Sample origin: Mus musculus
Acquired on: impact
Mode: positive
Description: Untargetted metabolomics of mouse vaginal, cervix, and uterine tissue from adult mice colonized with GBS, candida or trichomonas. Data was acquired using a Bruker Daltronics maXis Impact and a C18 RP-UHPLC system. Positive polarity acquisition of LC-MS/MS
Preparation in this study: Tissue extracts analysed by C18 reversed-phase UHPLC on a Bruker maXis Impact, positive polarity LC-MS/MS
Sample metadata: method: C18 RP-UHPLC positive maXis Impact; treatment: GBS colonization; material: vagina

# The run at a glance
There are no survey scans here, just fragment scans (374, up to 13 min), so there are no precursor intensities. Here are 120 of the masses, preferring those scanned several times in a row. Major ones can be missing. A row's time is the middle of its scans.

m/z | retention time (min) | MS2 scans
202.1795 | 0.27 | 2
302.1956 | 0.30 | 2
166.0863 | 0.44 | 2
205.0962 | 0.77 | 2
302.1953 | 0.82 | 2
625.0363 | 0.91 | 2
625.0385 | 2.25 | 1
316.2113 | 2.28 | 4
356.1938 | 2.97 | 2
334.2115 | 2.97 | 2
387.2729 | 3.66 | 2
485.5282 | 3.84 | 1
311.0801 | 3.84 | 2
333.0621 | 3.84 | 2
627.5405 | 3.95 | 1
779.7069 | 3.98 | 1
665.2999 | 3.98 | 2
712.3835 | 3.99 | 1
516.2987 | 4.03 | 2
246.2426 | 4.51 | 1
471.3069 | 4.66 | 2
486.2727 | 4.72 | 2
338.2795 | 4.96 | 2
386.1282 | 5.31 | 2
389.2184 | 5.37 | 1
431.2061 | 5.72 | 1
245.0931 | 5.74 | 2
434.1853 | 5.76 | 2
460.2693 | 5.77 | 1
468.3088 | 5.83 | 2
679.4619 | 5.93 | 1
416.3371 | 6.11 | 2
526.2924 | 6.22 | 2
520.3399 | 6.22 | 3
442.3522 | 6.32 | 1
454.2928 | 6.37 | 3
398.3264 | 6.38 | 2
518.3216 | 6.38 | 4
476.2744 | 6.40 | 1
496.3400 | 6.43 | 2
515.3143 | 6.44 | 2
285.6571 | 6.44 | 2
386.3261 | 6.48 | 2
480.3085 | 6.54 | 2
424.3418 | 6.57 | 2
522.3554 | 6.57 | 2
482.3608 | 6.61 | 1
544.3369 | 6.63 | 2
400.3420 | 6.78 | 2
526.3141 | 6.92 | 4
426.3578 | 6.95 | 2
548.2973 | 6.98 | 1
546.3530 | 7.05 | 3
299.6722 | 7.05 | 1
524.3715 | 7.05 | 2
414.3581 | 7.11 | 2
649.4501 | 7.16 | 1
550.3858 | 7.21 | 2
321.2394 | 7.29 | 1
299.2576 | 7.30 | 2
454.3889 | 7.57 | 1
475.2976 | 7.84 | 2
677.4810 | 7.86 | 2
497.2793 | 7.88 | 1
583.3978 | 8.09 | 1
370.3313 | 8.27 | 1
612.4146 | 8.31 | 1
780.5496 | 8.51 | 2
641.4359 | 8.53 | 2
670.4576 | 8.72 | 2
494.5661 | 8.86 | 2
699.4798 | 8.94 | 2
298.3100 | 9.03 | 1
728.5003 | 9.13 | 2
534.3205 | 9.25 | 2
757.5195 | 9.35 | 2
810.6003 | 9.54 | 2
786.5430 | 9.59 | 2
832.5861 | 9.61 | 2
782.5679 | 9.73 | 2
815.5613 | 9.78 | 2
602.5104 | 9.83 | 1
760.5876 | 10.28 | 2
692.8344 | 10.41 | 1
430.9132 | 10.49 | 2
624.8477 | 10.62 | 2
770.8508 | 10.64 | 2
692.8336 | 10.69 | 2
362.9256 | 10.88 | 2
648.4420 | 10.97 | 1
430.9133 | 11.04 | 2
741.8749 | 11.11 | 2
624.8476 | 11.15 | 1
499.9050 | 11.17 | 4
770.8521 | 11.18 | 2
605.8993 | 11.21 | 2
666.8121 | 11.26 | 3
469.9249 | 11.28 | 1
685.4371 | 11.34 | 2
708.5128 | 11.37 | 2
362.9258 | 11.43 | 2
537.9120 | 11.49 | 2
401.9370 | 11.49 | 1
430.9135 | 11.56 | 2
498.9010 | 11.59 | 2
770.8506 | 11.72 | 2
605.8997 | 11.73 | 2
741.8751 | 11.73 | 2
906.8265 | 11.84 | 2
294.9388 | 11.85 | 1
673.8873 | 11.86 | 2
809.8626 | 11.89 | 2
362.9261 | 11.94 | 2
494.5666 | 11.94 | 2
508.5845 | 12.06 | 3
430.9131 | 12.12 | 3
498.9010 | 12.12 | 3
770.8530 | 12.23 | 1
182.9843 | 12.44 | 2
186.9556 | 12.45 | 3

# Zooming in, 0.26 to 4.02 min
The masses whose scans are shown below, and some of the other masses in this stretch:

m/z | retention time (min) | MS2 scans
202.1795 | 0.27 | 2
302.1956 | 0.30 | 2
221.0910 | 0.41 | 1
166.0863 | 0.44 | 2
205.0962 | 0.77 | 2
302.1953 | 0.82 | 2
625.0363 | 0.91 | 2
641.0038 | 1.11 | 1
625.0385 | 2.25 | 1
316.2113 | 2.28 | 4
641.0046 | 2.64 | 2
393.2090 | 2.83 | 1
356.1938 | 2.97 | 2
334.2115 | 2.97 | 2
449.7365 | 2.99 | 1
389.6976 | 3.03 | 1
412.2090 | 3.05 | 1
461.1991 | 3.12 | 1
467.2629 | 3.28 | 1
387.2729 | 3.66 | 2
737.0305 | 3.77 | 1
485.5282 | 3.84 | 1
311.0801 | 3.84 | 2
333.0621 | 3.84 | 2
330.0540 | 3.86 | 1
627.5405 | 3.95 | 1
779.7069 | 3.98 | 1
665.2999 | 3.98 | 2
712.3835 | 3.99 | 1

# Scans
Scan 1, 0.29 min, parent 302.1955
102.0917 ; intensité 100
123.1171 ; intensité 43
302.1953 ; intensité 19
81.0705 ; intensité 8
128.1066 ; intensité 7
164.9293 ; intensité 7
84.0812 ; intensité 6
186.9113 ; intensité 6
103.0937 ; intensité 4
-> Tentatively CC1(C)CC(OC(=O)CCC(=O)O)CC(C)(C)N1CCO (C15H27NO5, [M+H]+).
Candidates for C15H27NO5 [M+H]+, with the chance of each:
  CC1(C)CC(OC(=O)CCC(=O)O)CC(C)(C)N1CCO: 65%
  CC1(C)CC(O)CC(C)(C)N1CCOC(=O)CCC(=O)O: 5%
  CCON1C(C)(C)CC(OC(=O)CCC(=O)O)CC1(C)C: 4%
  CC(O)N1C(C)(C)CC(OC(=O)CCC(=O)O)CC1(C)C: 3%
  not listed: 23%
Fragment ions:
  302.1953 C15H28NO5+ precursor
  128.1066 C7H14NO+ (loss of C8H14O4)
  123.1171 C9H15+ (loss of C6H13NO5)
  102.0917 C5H12NO+
  84.0812 C5H10N+
  81.0705 C6H9+

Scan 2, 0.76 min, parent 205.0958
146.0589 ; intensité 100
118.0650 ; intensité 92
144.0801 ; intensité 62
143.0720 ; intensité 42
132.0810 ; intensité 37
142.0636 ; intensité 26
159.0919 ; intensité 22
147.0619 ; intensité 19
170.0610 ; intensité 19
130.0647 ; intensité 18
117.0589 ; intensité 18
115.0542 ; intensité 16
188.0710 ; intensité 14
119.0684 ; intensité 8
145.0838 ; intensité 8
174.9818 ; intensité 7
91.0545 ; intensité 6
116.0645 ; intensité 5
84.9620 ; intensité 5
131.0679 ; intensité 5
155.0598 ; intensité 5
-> Neutral losses: C2H5NO2 to 130.0647. By mass alone: 159.0919 C10H11N2+, 144.0801 C10H10N+, 132.0810 C9H10N+, 130.0647 C9H8N+, 118.0650 C8H8N+, 115.0542 C9H7+, 91.0545 C7H7+.

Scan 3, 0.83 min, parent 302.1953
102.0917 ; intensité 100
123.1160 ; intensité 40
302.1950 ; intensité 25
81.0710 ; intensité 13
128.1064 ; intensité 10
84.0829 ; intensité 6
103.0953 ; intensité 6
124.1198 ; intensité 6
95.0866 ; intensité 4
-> Tentatively CC1(C)CC(OC(=O)CCC(=O)O)CC(C)(C)N1CCO (C15H27NO5, [M+H]+).
Candidates for C15H27NO5 [M+H]+, with the chance of each:
  CC1(C)CC(OC(=O)CCC(=O)O)CC(C)(C)N1CCO: 66%
  CC1(C)CC(O)CC(C)(C)N1CCOC(=O)CCC(=O)O: 5%
  CCON1C(C)(C)CC(OC(=O)CCC(=O)O)CC1(C)C: 4%
  CC(O)N1C(C)(C)CC(OC(=O)CCC(=O)O)CC1(C)C: 3%
  not listed: 22%
Fragment ions:
  302.1950 C15H28NO5+ precursor
  128.1064 C7H14NO+ (loss of C8H14O4)
  123.1160 C9H15+ (loss of C6H13NO5)
  102.0917 C5H12NO+

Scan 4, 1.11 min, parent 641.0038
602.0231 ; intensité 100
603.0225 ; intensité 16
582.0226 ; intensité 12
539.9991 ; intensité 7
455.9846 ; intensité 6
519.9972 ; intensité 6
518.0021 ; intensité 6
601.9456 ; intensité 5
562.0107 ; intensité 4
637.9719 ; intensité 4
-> Reads as inorganic or metal-containing ion. A better scan would help confirm this.

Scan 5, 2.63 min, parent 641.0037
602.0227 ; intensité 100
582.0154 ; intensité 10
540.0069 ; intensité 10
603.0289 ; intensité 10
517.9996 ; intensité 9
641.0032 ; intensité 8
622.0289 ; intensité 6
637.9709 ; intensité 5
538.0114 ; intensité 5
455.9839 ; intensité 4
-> Reads as inorganic or metal-containing ion. A better scan would help confirm this.

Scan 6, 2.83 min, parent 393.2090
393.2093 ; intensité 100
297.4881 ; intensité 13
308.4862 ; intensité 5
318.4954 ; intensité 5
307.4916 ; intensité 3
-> Best ion formula, uncertain: C16H34NaO9+. Another ion of the same compound would help confirm this.

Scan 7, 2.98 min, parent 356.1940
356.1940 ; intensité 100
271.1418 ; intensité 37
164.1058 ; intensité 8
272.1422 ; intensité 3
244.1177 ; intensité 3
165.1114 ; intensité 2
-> C18H27N3NaO3+; most likely C18H27N3O3 as [M+Na]+. No structure assigned. Another ion of the same compound would help confirm this.
Fragment ions:
  356.1940 C18H27N3NaO3+ precursor
  271.1418 C14H20N2NaO2+ (loss of C4H7NO)

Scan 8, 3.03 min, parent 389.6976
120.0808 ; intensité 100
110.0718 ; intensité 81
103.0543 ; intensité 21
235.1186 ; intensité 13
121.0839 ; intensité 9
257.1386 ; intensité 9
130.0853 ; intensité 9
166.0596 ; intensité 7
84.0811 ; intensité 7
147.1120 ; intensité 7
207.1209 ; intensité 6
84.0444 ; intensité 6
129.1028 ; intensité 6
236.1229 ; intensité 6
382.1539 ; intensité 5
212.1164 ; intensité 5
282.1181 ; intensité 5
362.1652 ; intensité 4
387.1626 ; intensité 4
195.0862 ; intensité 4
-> By mass alone: 120.0808 C8H10N+, 103.0543 C8H7+, 84.0811 C5H10N+, 84.0444 C4H6NO+.

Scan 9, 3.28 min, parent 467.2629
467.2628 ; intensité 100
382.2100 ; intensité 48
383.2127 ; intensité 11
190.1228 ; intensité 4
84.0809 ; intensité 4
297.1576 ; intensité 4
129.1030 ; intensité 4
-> Best ion formula, uncertain: C24H36N4NaO4+.
Candidates for C24H36N4O4 [M+Na]+, with the chance of each:
  CCCNC(=O)N(C)CC1Oc2ncc(C3=CCCC3)cc2C(=O)N(C(C)CO)CC1C: 7%
  CC(C)NC(=O)N1CCC(CC(=O)O)C(CCN2CC3CC(C2)c2cccc(=O)n2C3)C1: 4%
  not listed: 89%
Fragment ions:
  467.2628 C24H36N4NaO4+ precursor
  382.2100 C20H29N3NaO3+ (loss of C4H7NO)
  297.1576 C16H22N2NaO2+ (loss of C8H14N2O2)
  190.1228 C12H16NO+
  129.1030 C6H13N2O+
  84.0809 C5H10N+

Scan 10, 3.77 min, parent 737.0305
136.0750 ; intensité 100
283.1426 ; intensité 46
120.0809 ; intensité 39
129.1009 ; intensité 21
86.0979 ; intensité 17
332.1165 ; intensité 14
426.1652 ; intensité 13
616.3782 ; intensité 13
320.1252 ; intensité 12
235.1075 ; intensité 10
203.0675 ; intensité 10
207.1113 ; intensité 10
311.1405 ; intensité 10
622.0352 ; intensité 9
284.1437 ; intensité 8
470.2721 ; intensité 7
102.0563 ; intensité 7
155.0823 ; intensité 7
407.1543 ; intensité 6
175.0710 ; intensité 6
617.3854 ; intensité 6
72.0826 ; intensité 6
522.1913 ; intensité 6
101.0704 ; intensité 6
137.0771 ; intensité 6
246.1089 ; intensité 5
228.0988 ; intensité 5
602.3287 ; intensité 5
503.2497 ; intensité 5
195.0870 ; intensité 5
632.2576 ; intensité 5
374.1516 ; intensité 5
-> By mass alone: 120.0809 C8H10N+, 101.0704 C4H9N2O+.

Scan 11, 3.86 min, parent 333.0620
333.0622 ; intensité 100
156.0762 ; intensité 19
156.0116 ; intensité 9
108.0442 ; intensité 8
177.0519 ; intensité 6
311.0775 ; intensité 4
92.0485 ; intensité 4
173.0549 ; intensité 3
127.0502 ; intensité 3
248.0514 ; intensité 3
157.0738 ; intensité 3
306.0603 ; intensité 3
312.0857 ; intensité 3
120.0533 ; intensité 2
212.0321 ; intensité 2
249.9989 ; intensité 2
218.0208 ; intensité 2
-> Likely Sulfadimethoxine, COc1cc(NS(=O)(=O)c2ccc(N)cc2)nc(OC)n1 or a close isomer (C12H14N4O4S, [M+Na]+). Likely class: Benzene and substituted derivatives.
Candidates for C12H14N4O4S [M+Na]+, with the chance of each:
  Sulfadimethoxine, COc1cc(NS(=O)(=O)c2ccc(N)cc2)nc(OC)n1: 34%
  sulphamoprine, COc1cc(OC)nc(NS(=O)(=O)c2ccc(N)cc2)n1: 4%
  not listed: 62%
Fragment ions:
  333.0622 C12H14N4NaO4S+ precursor
  248.0514 C8H9N4NaO4+•
  218.0208 C4H9N3NaO4S+ (loss of C8H5N)
  212.0321 C10H7NNaO3+ (loss of C2H7N3OS)
  177.0519 C8H10NaO3+ (loss of C4H4N4OS)
  173.0549 C6H9N2O4+ (loss of C6H5N2NaS)
  157.0738 C8H10N2Na+ (loss of C4H4N2O4S)
  156.0762 C6H10N3O2+ (loss of C6H4NNaO2S)
  156.0116 C6H6NO2S+ (loss of C6H8N3NaO2)
  127.0502 C5H7N2O2+
  120.0533 C4H7N3Na+
  108.0442 C6H6NO+
  92.0485 C6H6N+

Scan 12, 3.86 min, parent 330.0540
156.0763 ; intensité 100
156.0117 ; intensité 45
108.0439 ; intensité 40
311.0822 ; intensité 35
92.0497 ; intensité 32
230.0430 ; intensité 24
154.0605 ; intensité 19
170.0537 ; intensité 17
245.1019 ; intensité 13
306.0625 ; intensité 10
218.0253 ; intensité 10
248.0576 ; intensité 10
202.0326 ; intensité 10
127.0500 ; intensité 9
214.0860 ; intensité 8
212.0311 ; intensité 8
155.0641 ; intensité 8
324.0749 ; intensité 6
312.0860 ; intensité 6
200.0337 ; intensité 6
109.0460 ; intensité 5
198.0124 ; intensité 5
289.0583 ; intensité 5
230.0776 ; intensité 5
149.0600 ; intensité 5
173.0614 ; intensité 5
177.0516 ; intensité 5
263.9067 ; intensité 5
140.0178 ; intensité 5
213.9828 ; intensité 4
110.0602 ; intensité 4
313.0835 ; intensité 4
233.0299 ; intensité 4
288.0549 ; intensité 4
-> Ranked ion formulas (unconfirmed): C15H12N3O4S+, score 0.50. Top candidate: [M+H]+ of C15H11N3O4S. If C15H12N3O4S+: assigned product ions: 214.0860 C13H12NO2+, 202.0326 C11H8NOS+, 200.0337 C11H6NO3+, 156.0117 C6H6NO2S+, 149.0600 C9H9O2+, 127.0500 C5H7N2O2+, 108.0439 C6H6NO+, 92.0497 C6H6N+.

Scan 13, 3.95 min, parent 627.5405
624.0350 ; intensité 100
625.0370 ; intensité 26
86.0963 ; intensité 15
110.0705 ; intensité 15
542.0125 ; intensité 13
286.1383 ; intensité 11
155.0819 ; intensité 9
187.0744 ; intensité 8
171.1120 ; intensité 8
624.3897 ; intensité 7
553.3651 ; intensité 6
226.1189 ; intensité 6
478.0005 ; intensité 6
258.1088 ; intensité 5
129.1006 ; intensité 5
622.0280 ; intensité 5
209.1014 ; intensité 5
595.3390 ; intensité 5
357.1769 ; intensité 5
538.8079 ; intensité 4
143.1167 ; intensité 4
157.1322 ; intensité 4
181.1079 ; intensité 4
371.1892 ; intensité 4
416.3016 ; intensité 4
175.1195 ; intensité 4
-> By mass alone: 155.0819 C7H11N2O2+, 86.0963 C5H12N+.

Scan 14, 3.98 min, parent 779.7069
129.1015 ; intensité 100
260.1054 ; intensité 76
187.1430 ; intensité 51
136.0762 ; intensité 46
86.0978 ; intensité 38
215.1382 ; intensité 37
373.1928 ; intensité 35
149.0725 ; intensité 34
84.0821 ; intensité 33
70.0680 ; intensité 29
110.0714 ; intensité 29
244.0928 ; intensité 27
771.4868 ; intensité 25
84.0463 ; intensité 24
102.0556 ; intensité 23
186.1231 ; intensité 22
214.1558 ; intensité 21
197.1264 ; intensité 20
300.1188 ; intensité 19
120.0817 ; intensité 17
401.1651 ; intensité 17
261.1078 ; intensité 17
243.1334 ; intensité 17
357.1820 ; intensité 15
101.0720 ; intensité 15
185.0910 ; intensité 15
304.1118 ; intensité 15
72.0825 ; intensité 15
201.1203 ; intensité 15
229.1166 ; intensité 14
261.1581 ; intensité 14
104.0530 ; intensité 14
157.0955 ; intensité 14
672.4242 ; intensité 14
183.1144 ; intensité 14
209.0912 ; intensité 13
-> By mass alone: 136.0762 C8H10NO+, 110.0714 C5H8N3+.

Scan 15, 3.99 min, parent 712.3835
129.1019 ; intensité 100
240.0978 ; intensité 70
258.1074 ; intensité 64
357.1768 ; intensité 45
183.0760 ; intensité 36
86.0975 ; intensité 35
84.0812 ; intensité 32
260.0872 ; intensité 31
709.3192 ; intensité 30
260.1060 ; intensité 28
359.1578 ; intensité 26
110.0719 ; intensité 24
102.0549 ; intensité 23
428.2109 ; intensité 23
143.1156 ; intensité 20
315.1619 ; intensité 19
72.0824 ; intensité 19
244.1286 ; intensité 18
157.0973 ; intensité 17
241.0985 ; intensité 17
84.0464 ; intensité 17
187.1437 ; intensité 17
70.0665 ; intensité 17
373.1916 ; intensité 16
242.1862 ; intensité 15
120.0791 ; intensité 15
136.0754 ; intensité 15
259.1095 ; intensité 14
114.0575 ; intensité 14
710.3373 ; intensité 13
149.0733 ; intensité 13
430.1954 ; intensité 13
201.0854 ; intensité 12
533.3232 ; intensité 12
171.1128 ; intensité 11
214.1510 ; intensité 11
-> By mass alone: 171.1128 C8H15N2O2+, 157.0973 C7H13N2O2+, 136.0754 C8H10NO+, 129.1019 C6H13N2O+, 102.0549 C4H8NO2+, 84.0812 C5H10N+.

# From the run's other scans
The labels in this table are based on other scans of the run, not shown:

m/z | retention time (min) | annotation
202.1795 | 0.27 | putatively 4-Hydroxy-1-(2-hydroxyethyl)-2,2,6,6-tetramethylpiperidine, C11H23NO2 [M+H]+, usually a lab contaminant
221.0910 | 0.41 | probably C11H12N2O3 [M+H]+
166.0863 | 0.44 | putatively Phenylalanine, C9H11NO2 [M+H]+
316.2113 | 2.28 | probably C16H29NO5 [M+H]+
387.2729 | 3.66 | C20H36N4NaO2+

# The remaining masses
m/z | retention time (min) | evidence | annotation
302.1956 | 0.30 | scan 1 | tentatively CC1(C)CC(OC(=O)CCC(=O)O)CC(C)(C)N1CCO, C15H27NO5 [M+H]+, usually a lab contaminant
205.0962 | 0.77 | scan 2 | unassigned
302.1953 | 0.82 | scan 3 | tentatively CC1(C)CC(OC(=O)CCC(=O)O)CC(C)(C)N1CCO, C15H27NO5 [M+H]+, usually a lab contaminant
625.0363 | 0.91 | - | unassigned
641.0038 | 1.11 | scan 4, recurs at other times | probably an inorganic or metal-containing ion (perhaps background, or a peak's tail)
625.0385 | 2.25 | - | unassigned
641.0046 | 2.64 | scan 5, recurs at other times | probably an inorganic or metal-containing ion (perhaps background, or a peak's tail)
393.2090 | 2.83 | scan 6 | tentatively C16H34NaO9+
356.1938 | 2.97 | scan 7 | probably C18H27N3O3 [M+Na]+
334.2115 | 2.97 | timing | probably [M+H]+ of the molecule that gives 356.1938 (C18H27N3O3)
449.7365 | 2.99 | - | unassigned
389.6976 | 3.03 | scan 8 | unassigned
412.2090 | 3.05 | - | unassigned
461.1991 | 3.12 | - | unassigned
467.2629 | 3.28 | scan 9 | tentatively C24H36N4NaO4+
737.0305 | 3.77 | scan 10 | unassigned
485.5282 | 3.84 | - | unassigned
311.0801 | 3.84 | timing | probably [M+H]+ of the molecule that gives 333.0621 (likely Sulfadimethoxine or an isomer), often an added standard
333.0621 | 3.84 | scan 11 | likely Sulfadimethoxine or an isomer, C12H14N4O4S [M+Na]+, often an added standard
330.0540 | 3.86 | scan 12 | unassigned
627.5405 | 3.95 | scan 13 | unassigned
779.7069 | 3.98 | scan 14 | unassigned
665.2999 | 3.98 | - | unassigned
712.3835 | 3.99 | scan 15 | unassigned

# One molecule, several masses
- At 2.97 min, 2 masses probably come from one molecule, C18H27N3O3: 356.1938 [M+Na]+ and 334.2115 [M+H]+.
- At 3.84 min, 2 masses probably come from one molecule, likely Sulfadimethoxine or an isomer (C12H14N4O4S), often an added standard: 333.0621 [M+Na]+ and 311.0801 [M+H]+.